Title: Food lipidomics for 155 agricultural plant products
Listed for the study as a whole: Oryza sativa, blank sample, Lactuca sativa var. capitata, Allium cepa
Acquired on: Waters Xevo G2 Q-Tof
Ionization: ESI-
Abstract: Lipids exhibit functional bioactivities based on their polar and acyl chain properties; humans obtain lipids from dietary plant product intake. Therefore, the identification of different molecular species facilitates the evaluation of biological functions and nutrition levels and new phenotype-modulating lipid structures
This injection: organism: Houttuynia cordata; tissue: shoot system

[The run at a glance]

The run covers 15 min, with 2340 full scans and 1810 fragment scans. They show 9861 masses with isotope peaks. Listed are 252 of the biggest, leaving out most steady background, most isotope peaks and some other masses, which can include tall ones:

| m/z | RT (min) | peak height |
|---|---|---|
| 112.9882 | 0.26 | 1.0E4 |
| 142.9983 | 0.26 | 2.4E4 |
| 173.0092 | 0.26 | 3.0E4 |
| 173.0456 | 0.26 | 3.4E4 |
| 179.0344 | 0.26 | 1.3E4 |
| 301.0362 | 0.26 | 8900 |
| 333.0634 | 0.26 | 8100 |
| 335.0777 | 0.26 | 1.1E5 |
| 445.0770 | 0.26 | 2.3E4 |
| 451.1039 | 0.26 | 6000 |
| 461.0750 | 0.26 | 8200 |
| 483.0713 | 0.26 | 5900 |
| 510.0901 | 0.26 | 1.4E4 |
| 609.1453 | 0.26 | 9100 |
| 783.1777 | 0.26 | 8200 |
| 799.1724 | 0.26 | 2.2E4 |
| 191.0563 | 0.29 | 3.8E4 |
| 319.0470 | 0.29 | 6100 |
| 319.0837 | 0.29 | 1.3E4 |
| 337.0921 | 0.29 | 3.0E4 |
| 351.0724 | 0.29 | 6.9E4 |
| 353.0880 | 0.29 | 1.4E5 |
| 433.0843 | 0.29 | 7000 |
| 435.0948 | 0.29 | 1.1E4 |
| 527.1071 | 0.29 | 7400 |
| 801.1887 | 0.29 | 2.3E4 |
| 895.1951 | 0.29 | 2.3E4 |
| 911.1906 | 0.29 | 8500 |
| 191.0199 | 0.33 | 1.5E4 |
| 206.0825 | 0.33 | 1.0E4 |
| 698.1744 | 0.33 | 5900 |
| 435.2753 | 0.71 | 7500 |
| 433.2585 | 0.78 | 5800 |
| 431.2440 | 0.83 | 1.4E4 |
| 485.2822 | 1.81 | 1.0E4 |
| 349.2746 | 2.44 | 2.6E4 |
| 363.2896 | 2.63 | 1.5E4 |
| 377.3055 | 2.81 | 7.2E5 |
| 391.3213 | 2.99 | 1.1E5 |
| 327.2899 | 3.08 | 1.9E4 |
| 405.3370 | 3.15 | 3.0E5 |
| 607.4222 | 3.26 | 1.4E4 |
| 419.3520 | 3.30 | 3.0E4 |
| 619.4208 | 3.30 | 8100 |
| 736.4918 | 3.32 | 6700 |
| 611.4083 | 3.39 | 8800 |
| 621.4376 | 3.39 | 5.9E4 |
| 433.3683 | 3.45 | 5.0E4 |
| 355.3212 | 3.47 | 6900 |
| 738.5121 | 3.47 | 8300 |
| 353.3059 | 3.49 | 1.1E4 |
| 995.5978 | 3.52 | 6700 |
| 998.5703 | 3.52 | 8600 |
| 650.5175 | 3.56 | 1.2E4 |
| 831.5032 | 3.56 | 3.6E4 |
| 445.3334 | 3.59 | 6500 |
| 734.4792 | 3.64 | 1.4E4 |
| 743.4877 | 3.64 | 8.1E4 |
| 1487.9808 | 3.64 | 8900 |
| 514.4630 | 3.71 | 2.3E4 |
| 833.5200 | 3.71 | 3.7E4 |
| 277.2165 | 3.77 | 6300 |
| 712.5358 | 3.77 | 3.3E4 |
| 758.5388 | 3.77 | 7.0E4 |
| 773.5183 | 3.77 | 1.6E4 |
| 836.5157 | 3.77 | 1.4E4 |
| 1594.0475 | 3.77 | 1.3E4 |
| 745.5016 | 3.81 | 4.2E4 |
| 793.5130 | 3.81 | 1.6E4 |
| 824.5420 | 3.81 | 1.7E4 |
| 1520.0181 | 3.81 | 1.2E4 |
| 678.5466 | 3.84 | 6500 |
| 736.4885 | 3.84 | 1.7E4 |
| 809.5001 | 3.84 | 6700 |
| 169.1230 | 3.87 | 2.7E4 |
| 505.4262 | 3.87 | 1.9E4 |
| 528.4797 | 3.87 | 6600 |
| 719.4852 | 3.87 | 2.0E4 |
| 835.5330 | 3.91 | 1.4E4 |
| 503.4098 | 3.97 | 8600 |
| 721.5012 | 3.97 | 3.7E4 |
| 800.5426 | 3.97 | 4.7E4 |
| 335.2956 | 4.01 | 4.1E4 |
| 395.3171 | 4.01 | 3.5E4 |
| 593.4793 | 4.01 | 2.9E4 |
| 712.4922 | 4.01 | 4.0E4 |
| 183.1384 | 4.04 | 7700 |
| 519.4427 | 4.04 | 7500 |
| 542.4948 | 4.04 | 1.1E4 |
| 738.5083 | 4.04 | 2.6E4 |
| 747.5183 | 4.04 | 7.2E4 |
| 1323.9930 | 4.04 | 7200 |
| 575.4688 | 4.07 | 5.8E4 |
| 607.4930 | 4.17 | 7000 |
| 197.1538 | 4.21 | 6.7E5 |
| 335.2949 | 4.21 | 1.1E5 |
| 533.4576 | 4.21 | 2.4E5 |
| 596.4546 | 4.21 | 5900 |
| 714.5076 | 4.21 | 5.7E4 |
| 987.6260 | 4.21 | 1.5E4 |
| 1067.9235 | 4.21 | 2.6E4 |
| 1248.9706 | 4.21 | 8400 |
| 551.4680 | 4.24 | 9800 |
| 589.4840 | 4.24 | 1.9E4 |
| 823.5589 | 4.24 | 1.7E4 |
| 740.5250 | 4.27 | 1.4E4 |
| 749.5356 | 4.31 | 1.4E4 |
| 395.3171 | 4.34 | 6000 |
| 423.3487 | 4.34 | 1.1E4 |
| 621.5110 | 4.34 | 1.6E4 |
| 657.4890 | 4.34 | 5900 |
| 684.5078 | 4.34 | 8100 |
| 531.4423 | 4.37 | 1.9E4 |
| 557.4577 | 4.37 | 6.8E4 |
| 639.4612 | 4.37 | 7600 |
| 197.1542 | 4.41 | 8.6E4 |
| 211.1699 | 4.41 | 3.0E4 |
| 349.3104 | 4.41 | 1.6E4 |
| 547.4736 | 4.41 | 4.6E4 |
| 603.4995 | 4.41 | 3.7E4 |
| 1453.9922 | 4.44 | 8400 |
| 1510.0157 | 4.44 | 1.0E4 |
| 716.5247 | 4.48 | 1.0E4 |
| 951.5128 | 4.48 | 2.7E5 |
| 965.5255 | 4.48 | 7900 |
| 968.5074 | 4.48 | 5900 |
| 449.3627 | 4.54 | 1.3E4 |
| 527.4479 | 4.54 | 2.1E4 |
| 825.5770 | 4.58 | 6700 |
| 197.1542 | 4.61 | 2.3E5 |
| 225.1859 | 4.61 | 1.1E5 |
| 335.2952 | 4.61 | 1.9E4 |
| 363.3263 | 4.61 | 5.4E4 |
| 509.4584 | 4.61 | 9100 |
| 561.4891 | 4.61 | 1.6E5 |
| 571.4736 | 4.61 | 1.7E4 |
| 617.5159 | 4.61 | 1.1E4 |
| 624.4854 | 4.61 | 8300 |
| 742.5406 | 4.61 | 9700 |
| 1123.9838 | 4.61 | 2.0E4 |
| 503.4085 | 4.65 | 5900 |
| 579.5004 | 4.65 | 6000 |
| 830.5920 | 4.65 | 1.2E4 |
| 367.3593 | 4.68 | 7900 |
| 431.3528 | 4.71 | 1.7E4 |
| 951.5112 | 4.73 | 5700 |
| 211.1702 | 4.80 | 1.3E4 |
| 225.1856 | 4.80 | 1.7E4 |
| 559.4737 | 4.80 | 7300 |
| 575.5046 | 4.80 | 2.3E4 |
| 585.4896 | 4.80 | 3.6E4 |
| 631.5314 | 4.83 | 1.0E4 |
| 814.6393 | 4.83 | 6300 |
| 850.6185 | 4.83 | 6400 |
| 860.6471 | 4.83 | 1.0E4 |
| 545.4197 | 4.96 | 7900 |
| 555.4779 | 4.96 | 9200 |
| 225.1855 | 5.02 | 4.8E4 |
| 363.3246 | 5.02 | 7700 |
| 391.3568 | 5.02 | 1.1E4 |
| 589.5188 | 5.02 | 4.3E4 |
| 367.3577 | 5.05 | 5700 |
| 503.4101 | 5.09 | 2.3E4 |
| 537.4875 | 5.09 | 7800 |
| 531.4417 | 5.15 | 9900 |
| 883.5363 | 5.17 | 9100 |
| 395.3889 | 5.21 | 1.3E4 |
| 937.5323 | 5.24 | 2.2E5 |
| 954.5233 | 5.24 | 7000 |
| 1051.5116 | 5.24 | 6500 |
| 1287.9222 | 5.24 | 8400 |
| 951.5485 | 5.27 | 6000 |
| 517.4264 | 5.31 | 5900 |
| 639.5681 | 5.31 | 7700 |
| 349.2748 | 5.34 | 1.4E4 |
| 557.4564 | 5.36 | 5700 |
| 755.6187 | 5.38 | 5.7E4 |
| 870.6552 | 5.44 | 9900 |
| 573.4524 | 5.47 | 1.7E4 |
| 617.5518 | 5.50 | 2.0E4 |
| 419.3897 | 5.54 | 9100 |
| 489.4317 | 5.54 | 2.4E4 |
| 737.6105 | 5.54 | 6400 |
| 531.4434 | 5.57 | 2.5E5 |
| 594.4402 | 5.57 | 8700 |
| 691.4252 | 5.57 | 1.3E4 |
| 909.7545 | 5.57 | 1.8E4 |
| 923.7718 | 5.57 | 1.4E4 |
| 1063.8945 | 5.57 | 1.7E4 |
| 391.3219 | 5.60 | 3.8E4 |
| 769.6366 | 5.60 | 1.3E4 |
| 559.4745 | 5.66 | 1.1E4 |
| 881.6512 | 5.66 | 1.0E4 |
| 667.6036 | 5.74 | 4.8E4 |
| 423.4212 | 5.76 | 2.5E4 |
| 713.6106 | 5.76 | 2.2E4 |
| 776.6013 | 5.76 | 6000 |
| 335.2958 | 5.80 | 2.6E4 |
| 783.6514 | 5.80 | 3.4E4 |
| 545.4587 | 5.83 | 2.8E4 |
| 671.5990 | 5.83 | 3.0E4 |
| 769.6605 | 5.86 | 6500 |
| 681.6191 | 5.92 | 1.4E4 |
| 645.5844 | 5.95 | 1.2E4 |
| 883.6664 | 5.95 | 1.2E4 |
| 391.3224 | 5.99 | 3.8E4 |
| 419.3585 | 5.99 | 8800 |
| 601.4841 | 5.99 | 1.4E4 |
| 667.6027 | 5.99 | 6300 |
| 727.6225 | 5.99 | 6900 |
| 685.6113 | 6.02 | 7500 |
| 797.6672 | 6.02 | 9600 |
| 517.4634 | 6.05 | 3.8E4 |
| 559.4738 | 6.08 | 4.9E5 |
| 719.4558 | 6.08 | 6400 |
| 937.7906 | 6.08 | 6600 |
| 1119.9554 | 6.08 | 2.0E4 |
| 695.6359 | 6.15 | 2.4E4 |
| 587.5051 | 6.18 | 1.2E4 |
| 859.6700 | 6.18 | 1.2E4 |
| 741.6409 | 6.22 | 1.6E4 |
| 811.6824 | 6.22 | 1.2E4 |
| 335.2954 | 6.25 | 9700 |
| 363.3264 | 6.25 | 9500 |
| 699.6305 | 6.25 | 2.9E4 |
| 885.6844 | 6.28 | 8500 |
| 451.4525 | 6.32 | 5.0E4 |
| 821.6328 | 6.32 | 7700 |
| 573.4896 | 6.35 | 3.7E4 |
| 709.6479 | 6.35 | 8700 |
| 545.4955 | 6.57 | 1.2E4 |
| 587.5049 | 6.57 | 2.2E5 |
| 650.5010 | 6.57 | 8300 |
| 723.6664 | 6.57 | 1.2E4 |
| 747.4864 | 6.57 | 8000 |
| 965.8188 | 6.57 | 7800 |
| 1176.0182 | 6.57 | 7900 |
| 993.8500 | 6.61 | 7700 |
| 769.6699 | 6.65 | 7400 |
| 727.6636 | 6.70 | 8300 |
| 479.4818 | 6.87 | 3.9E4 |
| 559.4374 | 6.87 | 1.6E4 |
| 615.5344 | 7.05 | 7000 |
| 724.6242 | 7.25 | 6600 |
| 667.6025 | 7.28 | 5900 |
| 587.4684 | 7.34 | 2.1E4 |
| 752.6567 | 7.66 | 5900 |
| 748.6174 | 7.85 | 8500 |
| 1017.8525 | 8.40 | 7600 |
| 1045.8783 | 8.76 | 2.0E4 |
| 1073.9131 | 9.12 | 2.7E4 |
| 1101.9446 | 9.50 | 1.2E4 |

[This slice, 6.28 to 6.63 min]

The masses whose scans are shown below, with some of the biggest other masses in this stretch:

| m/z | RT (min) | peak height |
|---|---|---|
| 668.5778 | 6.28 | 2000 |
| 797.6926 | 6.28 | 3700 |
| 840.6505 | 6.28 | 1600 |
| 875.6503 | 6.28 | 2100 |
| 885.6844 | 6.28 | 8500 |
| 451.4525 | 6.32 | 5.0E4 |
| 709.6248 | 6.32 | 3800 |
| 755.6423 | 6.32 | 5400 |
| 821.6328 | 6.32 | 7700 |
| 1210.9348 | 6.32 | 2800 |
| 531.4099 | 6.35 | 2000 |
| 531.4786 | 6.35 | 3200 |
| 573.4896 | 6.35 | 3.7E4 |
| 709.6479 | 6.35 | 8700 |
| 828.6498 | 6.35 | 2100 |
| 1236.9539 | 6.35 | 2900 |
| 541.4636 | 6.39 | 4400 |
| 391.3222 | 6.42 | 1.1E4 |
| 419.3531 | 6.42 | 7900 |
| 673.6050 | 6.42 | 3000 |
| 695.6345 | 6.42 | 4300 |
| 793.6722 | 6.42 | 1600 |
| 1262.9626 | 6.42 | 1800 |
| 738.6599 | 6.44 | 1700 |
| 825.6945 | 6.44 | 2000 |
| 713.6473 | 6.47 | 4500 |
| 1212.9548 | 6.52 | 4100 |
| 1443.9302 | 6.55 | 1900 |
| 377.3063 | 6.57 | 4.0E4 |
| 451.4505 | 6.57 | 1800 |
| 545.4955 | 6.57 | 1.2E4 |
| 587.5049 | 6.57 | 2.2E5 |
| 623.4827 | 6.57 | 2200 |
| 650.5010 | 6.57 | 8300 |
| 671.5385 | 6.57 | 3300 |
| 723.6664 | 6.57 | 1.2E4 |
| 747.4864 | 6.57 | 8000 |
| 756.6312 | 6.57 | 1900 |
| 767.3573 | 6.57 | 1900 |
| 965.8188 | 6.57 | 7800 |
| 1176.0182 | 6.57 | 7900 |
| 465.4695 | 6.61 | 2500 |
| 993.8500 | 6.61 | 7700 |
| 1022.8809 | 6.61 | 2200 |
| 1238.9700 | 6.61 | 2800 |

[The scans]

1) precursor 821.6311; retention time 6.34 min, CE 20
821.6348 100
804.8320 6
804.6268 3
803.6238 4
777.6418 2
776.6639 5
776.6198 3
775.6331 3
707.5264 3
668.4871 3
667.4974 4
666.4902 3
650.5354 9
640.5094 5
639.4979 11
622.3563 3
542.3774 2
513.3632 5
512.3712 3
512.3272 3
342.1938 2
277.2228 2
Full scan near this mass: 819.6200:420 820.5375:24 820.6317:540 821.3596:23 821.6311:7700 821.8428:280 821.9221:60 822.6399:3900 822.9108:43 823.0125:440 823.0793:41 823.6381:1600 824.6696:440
Neutral losses: CO2 to 777.6418.

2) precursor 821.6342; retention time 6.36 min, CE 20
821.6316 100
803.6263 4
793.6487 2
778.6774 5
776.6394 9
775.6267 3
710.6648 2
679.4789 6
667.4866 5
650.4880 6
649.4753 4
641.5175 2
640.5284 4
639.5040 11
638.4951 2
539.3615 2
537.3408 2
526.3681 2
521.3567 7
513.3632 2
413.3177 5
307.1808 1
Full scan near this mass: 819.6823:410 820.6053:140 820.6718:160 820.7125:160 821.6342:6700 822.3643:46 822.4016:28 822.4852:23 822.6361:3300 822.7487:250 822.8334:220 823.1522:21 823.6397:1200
Neutral losses: H2O to 803.6263, CH2O2 to 775.6267.

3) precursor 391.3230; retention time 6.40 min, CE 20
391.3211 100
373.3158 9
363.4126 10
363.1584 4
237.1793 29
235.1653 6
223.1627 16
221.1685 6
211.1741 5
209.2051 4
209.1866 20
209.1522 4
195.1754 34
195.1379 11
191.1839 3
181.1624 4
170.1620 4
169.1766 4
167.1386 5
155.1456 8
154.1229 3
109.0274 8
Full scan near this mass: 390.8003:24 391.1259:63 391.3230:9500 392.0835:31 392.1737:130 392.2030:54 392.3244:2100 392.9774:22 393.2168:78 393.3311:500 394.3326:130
Ion formula probably C25H43O3-. This scan alone may not settle the call.

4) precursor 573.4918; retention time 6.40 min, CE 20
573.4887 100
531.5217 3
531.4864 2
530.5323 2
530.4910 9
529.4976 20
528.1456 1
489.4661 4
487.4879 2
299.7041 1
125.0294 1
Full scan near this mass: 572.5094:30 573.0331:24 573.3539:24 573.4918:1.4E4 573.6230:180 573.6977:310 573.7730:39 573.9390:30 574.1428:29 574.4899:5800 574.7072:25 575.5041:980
Likely formula C37H66O4 ([M-H]-, ion C37H65O4-). This scan alone may not settle the call.
Fragment ions:
  m/z 573.4887 C37H65O4- precursor
  m/z 529.4976 C36H65O2- (CO2 lost)
  m/z 489.4661 C33H61O2- (C4H4O2 lost)
  m/z 487.4879 C34H63O- (C3H2O3 lost)
Ranked candidates for C37H66O4 [M-H]-:
  CCCCCCCCCCCCCCCCCCCCCCCCCCCCCCC(=O)c1c(O)cc(O)cc1O (in silico) 0.14
  not listed 0.86

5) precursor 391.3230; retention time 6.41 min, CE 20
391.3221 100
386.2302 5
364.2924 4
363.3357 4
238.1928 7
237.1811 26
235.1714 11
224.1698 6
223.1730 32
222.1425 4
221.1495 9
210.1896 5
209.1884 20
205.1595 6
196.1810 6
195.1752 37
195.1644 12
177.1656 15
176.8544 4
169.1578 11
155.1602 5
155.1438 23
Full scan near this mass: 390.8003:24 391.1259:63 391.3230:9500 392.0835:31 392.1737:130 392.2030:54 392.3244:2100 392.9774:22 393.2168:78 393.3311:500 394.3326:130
Ion formula probably C25H43O3-. This scan alone may not settle the call.

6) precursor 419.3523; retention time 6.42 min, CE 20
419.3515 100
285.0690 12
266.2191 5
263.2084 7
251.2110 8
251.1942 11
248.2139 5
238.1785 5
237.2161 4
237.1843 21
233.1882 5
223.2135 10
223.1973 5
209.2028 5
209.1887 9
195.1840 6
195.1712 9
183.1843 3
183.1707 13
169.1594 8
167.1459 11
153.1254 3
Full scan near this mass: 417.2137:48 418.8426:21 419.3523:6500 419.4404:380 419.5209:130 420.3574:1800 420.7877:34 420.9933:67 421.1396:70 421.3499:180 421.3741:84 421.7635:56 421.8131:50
Ion formula probably C27H47O3-.

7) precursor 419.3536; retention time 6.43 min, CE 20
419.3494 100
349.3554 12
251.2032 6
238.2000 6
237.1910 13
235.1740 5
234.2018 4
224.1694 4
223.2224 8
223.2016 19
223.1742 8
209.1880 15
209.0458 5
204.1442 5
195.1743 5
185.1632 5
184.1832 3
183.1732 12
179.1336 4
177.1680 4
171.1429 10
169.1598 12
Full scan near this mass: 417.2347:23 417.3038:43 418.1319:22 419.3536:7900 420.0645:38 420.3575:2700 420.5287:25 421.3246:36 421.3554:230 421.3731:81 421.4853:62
Ion formula probably C27H47O3-.

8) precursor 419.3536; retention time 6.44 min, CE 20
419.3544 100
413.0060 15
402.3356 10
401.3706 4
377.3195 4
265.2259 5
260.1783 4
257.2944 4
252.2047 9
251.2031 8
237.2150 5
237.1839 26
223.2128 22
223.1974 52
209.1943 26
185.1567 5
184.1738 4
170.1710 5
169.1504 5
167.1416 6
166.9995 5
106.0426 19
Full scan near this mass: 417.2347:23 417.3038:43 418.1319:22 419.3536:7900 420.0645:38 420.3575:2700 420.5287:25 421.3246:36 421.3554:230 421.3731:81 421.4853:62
Ion formula probably C27H47O3-.

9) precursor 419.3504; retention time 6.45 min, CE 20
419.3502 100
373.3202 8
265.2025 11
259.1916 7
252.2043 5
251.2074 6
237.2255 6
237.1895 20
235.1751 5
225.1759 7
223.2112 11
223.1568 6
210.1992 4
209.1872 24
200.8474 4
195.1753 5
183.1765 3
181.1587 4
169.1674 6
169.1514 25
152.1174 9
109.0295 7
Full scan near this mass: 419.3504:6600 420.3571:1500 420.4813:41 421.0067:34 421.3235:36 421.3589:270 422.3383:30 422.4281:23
Ion formula probably C27H47O3-. This scan alone may not settle the call.

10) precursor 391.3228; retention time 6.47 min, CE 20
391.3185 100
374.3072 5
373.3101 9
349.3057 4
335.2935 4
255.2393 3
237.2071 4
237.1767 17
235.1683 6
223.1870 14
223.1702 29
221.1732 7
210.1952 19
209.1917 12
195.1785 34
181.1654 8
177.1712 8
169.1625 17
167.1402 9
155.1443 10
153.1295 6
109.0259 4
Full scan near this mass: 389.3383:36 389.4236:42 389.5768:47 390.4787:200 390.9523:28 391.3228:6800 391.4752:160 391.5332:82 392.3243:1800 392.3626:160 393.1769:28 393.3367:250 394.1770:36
Ion formula probably C25H43O3-. This scan alone may not settle the call.

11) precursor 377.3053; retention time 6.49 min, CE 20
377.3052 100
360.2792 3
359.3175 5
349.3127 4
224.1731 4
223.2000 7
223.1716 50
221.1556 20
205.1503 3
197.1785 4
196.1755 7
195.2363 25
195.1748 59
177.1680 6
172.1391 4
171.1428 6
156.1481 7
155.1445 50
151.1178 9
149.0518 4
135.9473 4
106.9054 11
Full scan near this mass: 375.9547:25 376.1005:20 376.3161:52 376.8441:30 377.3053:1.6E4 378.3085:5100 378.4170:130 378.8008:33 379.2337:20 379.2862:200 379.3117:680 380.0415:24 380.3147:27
Ion formula probably C24H41O3-. This scan alone may not settle the call.

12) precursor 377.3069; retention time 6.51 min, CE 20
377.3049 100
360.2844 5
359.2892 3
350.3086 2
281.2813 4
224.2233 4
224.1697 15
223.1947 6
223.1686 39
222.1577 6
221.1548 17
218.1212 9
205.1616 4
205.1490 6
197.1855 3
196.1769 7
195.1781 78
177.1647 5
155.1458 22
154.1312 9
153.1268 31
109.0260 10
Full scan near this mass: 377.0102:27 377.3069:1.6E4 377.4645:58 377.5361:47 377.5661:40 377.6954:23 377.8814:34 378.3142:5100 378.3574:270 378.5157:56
Ion formula probably C24H41O3-. This scan alone may not settle the call.

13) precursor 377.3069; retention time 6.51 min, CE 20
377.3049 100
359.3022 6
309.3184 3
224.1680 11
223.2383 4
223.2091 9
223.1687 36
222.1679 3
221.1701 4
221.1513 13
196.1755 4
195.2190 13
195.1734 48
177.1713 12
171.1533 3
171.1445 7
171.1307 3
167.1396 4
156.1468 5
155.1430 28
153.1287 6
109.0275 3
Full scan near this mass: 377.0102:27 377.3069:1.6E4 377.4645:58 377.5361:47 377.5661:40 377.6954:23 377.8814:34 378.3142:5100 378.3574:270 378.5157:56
Ion formula probably C24H41O3-. This scan alone may not settle the call.

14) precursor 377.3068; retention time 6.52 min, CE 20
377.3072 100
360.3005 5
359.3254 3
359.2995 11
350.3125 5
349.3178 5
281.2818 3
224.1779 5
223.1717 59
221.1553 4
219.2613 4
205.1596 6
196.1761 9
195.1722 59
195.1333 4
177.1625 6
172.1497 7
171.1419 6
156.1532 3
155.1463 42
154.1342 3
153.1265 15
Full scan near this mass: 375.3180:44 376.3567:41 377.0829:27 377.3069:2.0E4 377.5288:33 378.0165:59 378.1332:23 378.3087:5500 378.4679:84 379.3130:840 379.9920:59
Ion formula probably C24H41O3-. This scan alone may not settle the call.

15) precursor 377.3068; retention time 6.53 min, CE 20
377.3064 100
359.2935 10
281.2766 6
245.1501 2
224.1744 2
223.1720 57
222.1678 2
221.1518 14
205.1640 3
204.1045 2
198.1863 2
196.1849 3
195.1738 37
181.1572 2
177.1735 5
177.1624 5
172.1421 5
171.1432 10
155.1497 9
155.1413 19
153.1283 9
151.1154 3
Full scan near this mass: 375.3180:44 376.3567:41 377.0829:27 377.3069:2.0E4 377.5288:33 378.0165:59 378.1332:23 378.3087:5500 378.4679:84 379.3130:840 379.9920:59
Ion formula probably C24H41O3-. This scan alone may not settle the call.

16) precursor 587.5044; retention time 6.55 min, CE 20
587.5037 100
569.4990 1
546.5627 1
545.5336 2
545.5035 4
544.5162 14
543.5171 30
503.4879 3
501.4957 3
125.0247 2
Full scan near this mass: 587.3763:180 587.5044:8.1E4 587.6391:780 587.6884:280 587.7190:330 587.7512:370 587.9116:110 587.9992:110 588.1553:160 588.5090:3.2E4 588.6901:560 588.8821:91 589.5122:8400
Ion formula probably C38H67O4-. This spectrum alone may not be enough to confirm it.
Fragment ions:
  m/z 587.5037 C38H67O4- precursor
  m/z 543.5171 C37H67O2- (CO2 lost)
  m/z 125.0247 C6H5O3-

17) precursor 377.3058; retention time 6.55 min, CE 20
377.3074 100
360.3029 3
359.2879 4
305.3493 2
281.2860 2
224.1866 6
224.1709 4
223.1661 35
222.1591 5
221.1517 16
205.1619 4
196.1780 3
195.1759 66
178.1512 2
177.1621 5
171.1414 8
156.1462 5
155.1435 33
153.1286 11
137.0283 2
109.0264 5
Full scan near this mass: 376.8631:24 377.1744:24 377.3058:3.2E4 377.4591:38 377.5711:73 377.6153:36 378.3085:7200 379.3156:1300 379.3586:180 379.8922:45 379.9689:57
Ion formula probably C24H41O3-. This scan alone may not settle the call.
Fragment ions:
  m/z 377.3074 C24H41O3- precursor
  m/z 195.1759 C13H23O-
  m/z 155.1435 C10H19O-
  m/z 153.1286 C10H17O-

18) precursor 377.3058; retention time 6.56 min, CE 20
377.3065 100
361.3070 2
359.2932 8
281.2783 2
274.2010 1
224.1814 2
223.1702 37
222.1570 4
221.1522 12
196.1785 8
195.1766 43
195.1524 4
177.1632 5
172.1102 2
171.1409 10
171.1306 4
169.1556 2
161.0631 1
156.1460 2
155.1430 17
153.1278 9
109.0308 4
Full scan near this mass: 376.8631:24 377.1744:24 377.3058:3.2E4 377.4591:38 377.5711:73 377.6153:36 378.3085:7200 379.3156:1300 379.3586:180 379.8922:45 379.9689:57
Ion formula probably C24H41O3-. This scan alone may not settle the call.

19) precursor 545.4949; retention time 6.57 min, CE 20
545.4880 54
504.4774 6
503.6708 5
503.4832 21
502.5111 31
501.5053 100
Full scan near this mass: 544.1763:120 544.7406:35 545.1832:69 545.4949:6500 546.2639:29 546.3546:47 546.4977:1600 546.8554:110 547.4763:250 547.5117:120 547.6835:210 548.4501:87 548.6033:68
Neutral losses: C2H2O to 503.4832, CO2 to 501.5053.

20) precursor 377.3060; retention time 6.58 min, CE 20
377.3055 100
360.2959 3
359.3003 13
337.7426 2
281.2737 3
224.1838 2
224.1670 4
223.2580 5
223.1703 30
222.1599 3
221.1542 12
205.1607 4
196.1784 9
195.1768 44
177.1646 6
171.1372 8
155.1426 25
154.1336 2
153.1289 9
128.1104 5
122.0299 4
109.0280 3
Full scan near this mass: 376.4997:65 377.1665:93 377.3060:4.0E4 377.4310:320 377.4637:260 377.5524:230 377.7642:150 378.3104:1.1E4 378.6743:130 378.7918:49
Ion formula probably C24H41O3-. This scan alone may not settle the call.

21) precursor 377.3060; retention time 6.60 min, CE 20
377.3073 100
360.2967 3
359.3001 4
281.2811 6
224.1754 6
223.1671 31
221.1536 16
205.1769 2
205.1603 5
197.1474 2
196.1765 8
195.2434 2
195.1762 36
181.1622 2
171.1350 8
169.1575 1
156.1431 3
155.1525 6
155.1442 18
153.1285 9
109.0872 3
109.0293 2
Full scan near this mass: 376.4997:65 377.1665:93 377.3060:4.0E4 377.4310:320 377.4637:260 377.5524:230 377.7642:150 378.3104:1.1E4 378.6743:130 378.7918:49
Ion formula probably C24H41O3-. This scan alone may not settle the call.
Fragment ions:
  m/z 377.3073 C24H41O3- precursor
  m/z 221.1536 C14H21O2-
  m/z 205.1603 C14H21O-
  m/z 195.1762 C13H23O-
  m/z 155.1442 C10H19O-
  m/z 153.1285 C10H17O-
  m/z 109.0293 C6H5O2-

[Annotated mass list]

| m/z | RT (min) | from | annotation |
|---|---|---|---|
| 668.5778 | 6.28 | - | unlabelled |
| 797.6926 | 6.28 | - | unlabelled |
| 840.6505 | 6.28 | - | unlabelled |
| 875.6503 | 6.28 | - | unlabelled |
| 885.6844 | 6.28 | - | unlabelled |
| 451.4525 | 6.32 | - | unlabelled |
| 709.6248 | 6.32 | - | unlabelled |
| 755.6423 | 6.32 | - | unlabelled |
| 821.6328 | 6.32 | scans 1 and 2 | unlabelled |
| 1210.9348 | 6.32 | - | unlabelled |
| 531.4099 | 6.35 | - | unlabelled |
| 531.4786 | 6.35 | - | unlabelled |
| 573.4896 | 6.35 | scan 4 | probably C37H66O4 [M-H]- |
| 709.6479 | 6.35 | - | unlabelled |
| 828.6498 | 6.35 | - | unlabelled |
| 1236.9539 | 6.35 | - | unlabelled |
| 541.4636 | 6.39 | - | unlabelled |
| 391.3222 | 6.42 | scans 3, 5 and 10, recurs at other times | tentatively C25H43O3- (perhaps background, or a peak's tail) |
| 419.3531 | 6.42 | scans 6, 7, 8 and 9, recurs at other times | tentatively C27H47O3- (perhaps background, or a peak's tail) |
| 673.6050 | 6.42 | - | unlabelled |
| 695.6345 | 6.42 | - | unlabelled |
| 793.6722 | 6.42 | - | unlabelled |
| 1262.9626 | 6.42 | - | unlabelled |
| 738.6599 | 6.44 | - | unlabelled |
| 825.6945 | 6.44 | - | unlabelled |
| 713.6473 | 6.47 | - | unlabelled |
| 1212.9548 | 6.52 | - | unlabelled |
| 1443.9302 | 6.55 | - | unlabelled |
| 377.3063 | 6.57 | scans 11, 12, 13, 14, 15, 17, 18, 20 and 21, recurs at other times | tentatively C24H41O3- (perhaps background, or a peak's tail) |
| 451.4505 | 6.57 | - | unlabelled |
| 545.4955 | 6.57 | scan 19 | unlabelled |
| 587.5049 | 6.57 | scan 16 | tentatively C38H67O4-, which with 623.4827, 650.5010 and 1176.0182 fits [M-H]- of C38H68O4 |
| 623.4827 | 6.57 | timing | probably [M+Cl]- of the molecule that gives 587.5049 (tentatively C38H68O4) |
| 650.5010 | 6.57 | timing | probably [M+NO3]- of the molecule that gives 587.5049 (tentatively C38H68O4) |
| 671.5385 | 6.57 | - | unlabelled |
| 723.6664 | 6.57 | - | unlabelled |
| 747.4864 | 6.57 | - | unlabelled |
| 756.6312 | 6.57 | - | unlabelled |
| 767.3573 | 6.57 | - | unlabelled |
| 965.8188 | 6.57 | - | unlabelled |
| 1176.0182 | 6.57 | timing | probably [2M-H]- of the molecule that gives 587.5049 (tentatively C38H68O4) |
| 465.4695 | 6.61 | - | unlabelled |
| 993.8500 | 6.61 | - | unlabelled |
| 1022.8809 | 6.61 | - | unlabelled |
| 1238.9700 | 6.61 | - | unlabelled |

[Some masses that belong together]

- At 6.57 min, 4 masses probably come from one molecule, C38H68O4: 587.5049 [M-H]-, 623.4827 [M+Cl]-, 650.5010 [M+NO3]- and 1176.0182 [2M-H]-.